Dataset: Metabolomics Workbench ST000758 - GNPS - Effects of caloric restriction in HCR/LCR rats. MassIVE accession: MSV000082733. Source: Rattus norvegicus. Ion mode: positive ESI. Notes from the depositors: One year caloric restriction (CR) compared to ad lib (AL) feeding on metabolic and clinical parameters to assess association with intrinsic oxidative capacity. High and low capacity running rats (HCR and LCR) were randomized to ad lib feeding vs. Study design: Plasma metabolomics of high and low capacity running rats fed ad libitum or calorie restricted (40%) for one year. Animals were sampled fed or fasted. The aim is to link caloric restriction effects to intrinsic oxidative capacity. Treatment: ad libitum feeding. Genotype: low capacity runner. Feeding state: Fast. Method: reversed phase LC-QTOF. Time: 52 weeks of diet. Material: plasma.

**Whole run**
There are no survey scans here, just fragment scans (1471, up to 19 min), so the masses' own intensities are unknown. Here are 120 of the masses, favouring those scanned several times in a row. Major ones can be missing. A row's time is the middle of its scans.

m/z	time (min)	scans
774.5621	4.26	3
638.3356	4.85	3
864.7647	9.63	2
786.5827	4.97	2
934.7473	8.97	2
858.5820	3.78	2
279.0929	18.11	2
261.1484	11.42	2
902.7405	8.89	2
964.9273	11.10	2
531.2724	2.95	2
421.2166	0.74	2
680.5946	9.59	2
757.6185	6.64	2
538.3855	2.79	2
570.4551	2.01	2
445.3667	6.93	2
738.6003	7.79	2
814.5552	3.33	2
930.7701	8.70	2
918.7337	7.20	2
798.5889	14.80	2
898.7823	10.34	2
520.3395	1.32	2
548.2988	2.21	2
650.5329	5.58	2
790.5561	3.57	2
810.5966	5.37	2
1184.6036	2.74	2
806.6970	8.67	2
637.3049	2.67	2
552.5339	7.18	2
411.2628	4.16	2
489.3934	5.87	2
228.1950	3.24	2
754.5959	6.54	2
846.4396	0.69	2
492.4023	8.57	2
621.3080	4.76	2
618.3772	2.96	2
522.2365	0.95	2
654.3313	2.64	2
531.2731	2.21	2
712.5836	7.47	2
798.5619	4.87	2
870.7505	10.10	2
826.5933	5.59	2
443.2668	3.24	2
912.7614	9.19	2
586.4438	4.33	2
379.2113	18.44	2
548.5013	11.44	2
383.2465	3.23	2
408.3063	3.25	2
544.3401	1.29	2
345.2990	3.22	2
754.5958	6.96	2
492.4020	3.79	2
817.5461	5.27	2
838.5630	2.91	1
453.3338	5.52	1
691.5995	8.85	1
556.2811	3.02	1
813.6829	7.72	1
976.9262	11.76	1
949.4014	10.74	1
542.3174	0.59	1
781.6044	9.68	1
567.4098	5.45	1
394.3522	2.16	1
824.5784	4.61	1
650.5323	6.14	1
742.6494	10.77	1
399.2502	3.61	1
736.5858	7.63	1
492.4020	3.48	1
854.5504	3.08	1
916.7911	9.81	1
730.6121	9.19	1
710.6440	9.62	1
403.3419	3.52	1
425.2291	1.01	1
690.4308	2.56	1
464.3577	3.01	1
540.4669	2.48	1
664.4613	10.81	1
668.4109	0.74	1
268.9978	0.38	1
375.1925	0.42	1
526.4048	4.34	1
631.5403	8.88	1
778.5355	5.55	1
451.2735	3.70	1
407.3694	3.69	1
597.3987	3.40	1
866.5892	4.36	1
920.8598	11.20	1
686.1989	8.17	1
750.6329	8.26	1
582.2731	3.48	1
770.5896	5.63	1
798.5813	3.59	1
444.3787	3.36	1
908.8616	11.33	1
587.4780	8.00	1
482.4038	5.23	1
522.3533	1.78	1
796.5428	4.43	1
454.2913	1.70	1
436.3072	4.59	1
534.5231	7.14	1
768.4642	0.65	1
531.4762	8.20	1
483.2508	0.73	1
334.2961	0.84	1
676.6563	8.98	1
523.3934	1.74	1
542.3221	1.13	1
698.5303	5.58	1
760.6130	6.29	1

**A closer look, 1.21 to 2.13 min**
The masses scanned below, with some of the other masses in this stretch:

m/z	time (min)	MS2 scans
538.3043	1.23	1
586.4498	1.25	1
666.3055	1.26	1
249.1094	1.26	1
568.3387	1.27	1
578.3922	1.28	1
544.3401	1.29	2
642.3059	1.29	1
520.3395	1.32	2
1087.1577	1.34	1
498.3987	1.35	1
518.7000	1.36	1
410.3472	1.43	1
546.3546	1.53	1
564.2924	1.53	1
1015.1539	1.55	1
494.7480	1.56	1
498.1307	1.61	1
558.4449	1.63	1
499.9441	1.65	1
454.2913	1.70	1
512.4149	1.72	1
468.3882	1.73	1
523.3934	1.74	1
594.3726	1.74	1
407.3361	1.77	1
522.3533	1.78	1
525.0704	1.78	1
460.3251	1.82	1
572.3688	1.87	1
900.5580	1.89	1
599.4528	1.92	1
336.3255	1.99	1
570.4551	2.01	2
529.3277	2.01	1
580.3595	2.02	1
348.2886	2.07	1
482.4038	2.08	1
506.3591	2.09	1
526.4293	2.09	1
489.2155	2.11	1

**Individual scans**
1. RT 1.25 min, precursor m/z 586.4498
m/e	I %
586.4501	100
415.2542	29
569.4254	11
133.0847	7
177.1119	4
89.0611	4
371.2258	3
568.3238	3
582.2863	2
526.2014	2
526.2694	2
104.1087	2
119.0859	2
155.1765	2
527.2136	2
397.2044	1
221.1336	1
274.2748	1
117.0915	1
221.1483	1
Tentative composition C29H64NO10+. The call may need more than this one scan. (p = 0.61).
Ranked candidates for C29H60O10 [M+NH4]+:
CCOCC(C)OCC(C)OCC(C)OCC(C)OCC(C)OCC(C)OCC(C)OCC(C)OCC(C)O: 0.19
CCOC(C)COC(C)COC(C)COC(C)COC(C)COC(C)COC(C)COC(C)COC(C)CO: 0.14
something else: 0.67
Annotated peaks:
586.4501 = precursor
569.4254 = C29H61O10+ loss of NH3
415.2542 = C18H39O10+
371.2258 = C16H35O9+
274.2748 = C16H36NO2+
221.1336 = C17H17+
177.1119 = C8H17O4+
119.0859 = C9H11+

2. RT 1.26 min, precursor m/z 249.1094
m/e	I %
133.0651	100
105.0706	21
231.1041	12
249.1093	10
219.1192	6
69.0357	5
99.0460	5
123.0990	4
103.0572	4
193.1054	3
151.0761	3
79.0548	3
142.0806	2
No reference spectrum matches. No confident formula. Low-mass fragments fit 105.0706 C8H9+.

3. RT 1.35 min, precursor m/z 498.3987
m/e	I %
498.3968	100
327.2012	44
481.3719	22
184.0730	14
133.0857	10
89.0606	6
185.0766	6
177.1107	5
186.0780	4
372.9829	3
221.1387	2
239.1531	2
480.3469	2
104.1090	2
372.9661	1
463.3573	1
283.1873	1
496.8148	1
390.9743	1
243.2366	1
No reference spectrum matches. No confident formula. Losses from the precursor: NH3 to 481.3719. Low-mass fragments fit 89.0606 C4H9O2+.

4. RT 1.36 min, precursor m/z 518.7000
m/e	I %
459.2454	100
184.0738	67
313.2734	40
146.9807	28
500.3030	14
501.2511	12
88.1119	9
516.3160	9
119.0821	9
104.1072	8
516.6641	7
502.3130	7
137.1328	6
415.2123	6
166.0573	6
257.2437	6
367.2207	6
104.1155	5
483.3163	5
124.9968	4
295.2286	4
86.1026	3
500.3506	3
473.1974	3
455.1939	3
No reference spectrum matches. No confident formula. Low-mass fragments fit 137.1328 C10H17+, 104.1072 C5H14NO+, 88.1119 C5H14N+.

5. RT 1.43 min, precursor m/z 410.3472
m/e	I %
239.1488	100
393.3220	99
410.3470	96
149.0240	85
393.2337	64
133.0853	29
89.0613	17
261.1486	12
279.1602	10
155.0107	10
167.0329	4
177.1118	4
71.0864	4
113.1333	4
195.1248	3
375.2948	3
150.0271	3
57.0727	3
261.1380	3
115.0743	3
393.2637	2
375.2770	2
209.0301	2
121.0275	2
Likely formula C21H44O6 ([M+NH4]+, ion C21H48NO6+). (p = 0.96).
Ranked candidates for C21H44O6 [M+NH4]+:
2-[2-[2-[2-(2-undecoxyethoxy)ethoxy]ethoxy]ethoxy]ethanol, CCCCCCCCCCCOCCOCCOCCOCCOCCO: 0.38
CCCCCCC(C)CCCOCCOCCOCCOCCOCCO: 0.10
CCCCCCCC(C)CCOCCOCCOCCOCCOCCO: 0.10
CC(C)CCCCCCCCOCCOCCOCCOCCOCCO: 0.04
CCCCC(CC)CCCCOCCOCCOCCOCCOCCO: 0.03
something else: 0.35
Annotated peaks:
410.3470 = precursor
393.3220 = C21H45O6+ loss of NH3
239.1488 = C10H23O6+

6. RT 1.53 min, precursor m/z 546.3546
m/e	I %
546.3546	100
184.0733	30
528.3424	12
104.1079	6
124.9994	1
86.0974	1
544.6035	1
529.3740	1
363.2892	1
Lipid: LPC 20:3 (C28H52NO7P, [M+H]+).
Annotated peaks:
546.3546 = precursor
528.3424 = C28H51NO6P+ loss of H2O
184.0733 = C5H15NO4P+
124.9994 = C2H6O4P+
104.1079 = C5H14NO+

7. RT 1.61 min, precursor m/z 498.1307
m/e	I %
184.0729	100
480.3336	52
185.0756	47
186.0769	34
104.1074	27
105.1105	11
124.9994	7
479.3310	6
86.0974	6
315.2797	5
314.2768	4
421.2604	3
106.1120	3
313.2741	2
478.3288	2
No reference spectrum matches. No confident formula. Low-mass fragments fit 104.1074 C5H14NO+, 86.0974 C5H12N+. Possible markers: 104.1074 (choline).

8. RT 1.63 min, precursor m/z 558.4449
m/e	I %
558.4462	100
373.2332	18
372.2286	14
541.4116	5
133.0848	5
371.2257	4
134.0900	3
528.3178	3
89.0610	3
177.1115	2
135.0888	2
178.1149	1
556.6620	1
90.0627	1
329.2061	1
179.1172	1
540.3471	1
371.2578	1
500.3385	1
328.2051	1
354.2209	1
Tentative composition C28H62NO9+. What was isolated is the M+2 isotope of that ion.

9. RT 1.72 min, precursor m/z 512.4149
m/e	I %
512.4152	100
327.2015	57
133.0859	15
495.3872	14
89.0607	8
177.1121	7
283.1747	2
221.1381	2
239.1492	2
Likely formula C26H54O8 ([M+NH4]+, ion C26H58NO8+). (p = 0.97). Class: Organooxygen compounds.
Ranked candidates for C26H54O8 [M+NH4]+:
Dodecylheptaglycol, CCCCCCCCCCCCOCCOCCOCCOCCOCCOCCOCCO: 0.18
CCCCCCCCCCC(C)OCCOCCOCCOCCOCCOCCOCCO (in silico): 0.07
CCCCCCCC(CCCC)OCCOCCOCCOCCOCCOCCOCCO: 0.06
something else: 0.69
Annotated peaks:
512.4152 = precursor
495.3872 = C26H55O8+ loss of NH3
327.2015 = C14H31O8+
283.1747 = C12H27O7+
177.1121 = C8H17O4+
133.0859 = C6H13O3+
89.0607 = C4H9O2+

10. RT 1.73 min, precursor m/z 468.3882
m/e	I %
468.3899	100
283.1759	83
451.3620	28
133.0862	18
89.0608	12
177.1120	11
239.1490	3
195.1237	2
Likely formula C24H50O7 ([M+NH4]+, ion C24H54NO7+). (p = 0.98). Class: Organooxygen compounds.
Ranked candidates for C24H50O7 [M+NH4]+:
Hexaethylene glycol monododecyl ether, CCCCCCCCCCCCOCCOCCOCCOCCOCCOCCO: 0.45
CCCCCCCCCCC(C)OCCOCCOCCOCCOCCOCCO (in silico): 0.04
CCCCCCCC(CCCC)OCCOCCOCCOCCOCCOCCO: 0.03
something else: 0.48
Annotated peaks:
468.3899 = precursor
451.3620 = C24H51O7+ loss of NH3
283.1759 = C12H27O7+

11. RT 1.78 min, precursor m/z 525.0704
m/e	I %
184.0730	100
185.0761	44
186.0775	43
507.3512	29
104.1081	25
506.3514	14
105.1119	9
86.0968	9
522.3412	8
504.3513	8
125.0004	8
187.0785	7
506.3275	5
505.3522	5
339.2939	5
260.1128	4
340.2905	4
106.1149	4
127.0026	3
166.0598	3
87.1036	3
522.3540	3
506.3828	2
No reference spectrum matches. No confident formula. Low-mass fragments fit 104.1081 C5H14NO+, 86.0968 C5H12N+. Possible markers: 104.1081 (choline).

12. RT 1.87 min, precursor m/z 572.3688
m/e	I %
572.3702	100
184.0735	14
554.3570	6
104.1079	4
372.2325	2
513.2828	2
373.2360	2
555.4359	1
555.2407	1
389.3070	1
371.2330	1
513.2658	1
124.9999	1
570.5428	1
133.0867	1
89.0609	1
Fragments are those of a lysophosphatidylcholine. Mass fits LPC 22:4, C30H54NO7P, as [M+H]+.
Annotated peaks:
572.3702 = precursor
554.3570 = C30H53NO6P+ loss of H2O
389.3070 = C25H41O3+
373.2360 = C16H38O7P+
372.2325 = C19H35NO4P+
371.2330 = C20H36O4P+
184.0735 = C5H15NO4P+
124.9999 = C2H6O4P+
104.1079 = C5H14NO+

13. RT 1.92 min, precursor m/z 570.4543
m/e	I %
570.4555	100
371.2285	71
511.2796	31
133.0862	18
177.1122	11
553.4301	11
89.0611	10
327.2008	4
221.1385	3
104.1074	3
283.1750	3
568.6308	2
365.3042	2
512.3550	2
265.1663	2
Likely formula C29H60O9 ([M+NH4]+, ion C29H64NO9+). (p = 0.95). Class: Organooxygen compounds.
Ranked candidates for C29H60O9 [M+NH4]+:
CCCCCCCCCCCC(C)OCCOCCOCCOCCOCCOCCOCCOCCO: 0.23
CCCCCCCCCCCCCOCCOCCOCCOCCOCCOCCOCCOCCO: 0.06
CCCCCCC(CCCCCC)OCCOCCOCCOCCOCCOCCOCCOCCO (in silico): 0.03
something else: 0.68
Annotated peaks:
570.4555 = precursor
553.4301 = C29H61O9+ loss of NH3
371.2285 = C16H35O9+
327.2008 = C14H31O8+
221.1385 = C10H21O5+
177.1122 = C8H17O4+
133.0862 = C6H13O3+

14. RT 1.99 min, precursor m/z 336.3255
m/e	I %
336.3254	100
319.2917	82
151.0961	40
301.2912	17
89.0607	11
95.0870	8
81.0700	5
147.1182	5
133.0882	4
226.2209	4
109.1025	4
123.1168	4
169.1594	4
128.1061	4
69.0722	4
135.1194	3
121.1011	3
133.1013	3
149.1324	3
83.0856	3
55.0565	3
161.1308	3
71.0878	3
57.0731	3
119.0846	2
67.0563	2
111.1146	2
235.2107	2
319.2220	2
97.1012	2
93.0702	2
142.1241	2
Tentative composition C22H42NO+. Much of the strong signal is not assigned to this ion.

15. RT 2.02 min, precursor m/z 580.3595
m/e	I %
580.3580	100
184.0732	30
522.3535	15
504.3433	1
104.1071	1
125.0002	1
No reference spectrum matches. Formula candidates: C28H55NO9P+ 0.38.

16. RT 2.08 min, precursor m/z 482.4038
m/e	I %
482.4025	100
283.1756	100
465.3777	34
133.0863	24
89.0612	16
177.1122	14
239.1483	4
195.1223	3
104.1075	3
Likely formula C25H52O7 ([M+NH4]+, ion C25H56NO7+). (p = 0.94).
Ranked candidates for C25H52O7 [M+NH4]+:
CCCCCCCCCCCCCOCCOCCOCCOCCOCCOCCO: 0.22
CCCCCCCCCCCC(C)OCCOCCOCCOCCOCCOCCO (in silico): 0.10
something else: 0.68
Annotated peaks:
482.4025 = precursor
465.3777 = C25H53O7+ loss of NH3
283.1756 = C12H27O7+

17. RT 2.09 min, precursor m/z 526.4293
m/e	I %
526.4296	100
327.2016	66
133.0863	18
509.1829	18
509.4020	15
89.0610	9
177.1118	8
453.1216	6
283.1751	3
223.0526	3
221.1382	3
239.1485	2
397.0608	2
Likely formula C27H56O8 ([M+NH4]+, ion C27H60NO8+). (p = 0.92).
Annotated peaks:
526.4296 = precursor
509.4020 = C27H57O8+ loss of NH3
327.2016 = C14H31O8+
283.1751 = C12H27O7+

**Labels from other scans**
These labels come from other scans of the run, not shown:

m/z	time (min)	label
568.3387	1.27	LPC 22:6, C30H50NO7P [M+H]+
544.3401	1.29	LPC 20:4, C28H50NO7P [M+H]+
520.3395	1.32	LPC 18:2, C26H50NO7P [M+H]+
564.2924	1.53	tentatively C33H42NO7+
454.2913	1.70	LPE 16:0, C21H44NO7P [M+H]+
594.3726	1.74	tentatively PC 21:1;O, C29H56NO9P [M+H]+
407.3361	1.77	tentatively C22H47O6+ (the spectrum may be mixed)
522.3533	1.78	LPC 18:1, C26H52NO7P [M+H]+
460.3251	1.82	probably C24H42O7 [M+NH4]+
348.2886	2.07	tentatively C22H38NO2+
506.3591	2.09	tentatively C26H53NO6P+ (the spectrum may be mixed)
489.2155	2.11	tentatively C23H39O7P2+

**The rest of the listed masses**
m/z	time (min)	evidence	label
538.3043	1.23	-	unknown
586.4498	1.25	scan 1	tentatively C29H64NO10+
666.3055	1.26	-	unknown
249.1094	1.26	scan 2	unknown
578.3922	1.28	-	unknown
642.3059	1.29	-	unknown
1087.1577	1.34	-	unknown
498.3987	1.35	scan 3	unknown
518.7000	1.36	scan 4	unknown
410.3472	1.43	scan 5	probably C21H44O6 [M+NH4]+
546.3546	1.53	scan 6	LPC 20:3, C28H52NO7P [M+H]+
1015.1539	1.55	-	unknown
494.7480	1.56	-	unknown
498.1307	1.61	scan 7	unknown
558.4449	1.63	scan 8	perhaps an isotope peak of C28H62NO9+
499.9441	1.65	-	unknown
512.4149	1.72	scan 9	probably C26H54O8 [M+NH4]+
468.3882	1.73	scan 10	probably C24H50O7 [M+NH4]+
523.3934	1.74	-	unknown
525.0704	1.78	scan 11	unknown
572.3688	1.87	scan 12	LPC 22:4, C30H54NO7P [M+H]+
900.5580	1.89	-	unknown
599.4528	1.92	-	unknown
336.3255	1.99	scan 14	tentatively C22H42NO+ (the spectrum may be mixed)
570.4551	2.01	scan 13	probably C29H60O9 [M+NH4]+
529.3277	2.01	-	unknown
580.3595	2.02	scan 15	unknown
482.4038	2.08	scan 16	probably C25H52O7 [M+NH4]+
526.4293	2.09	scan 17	probably C27H56O8 [M+NH4]+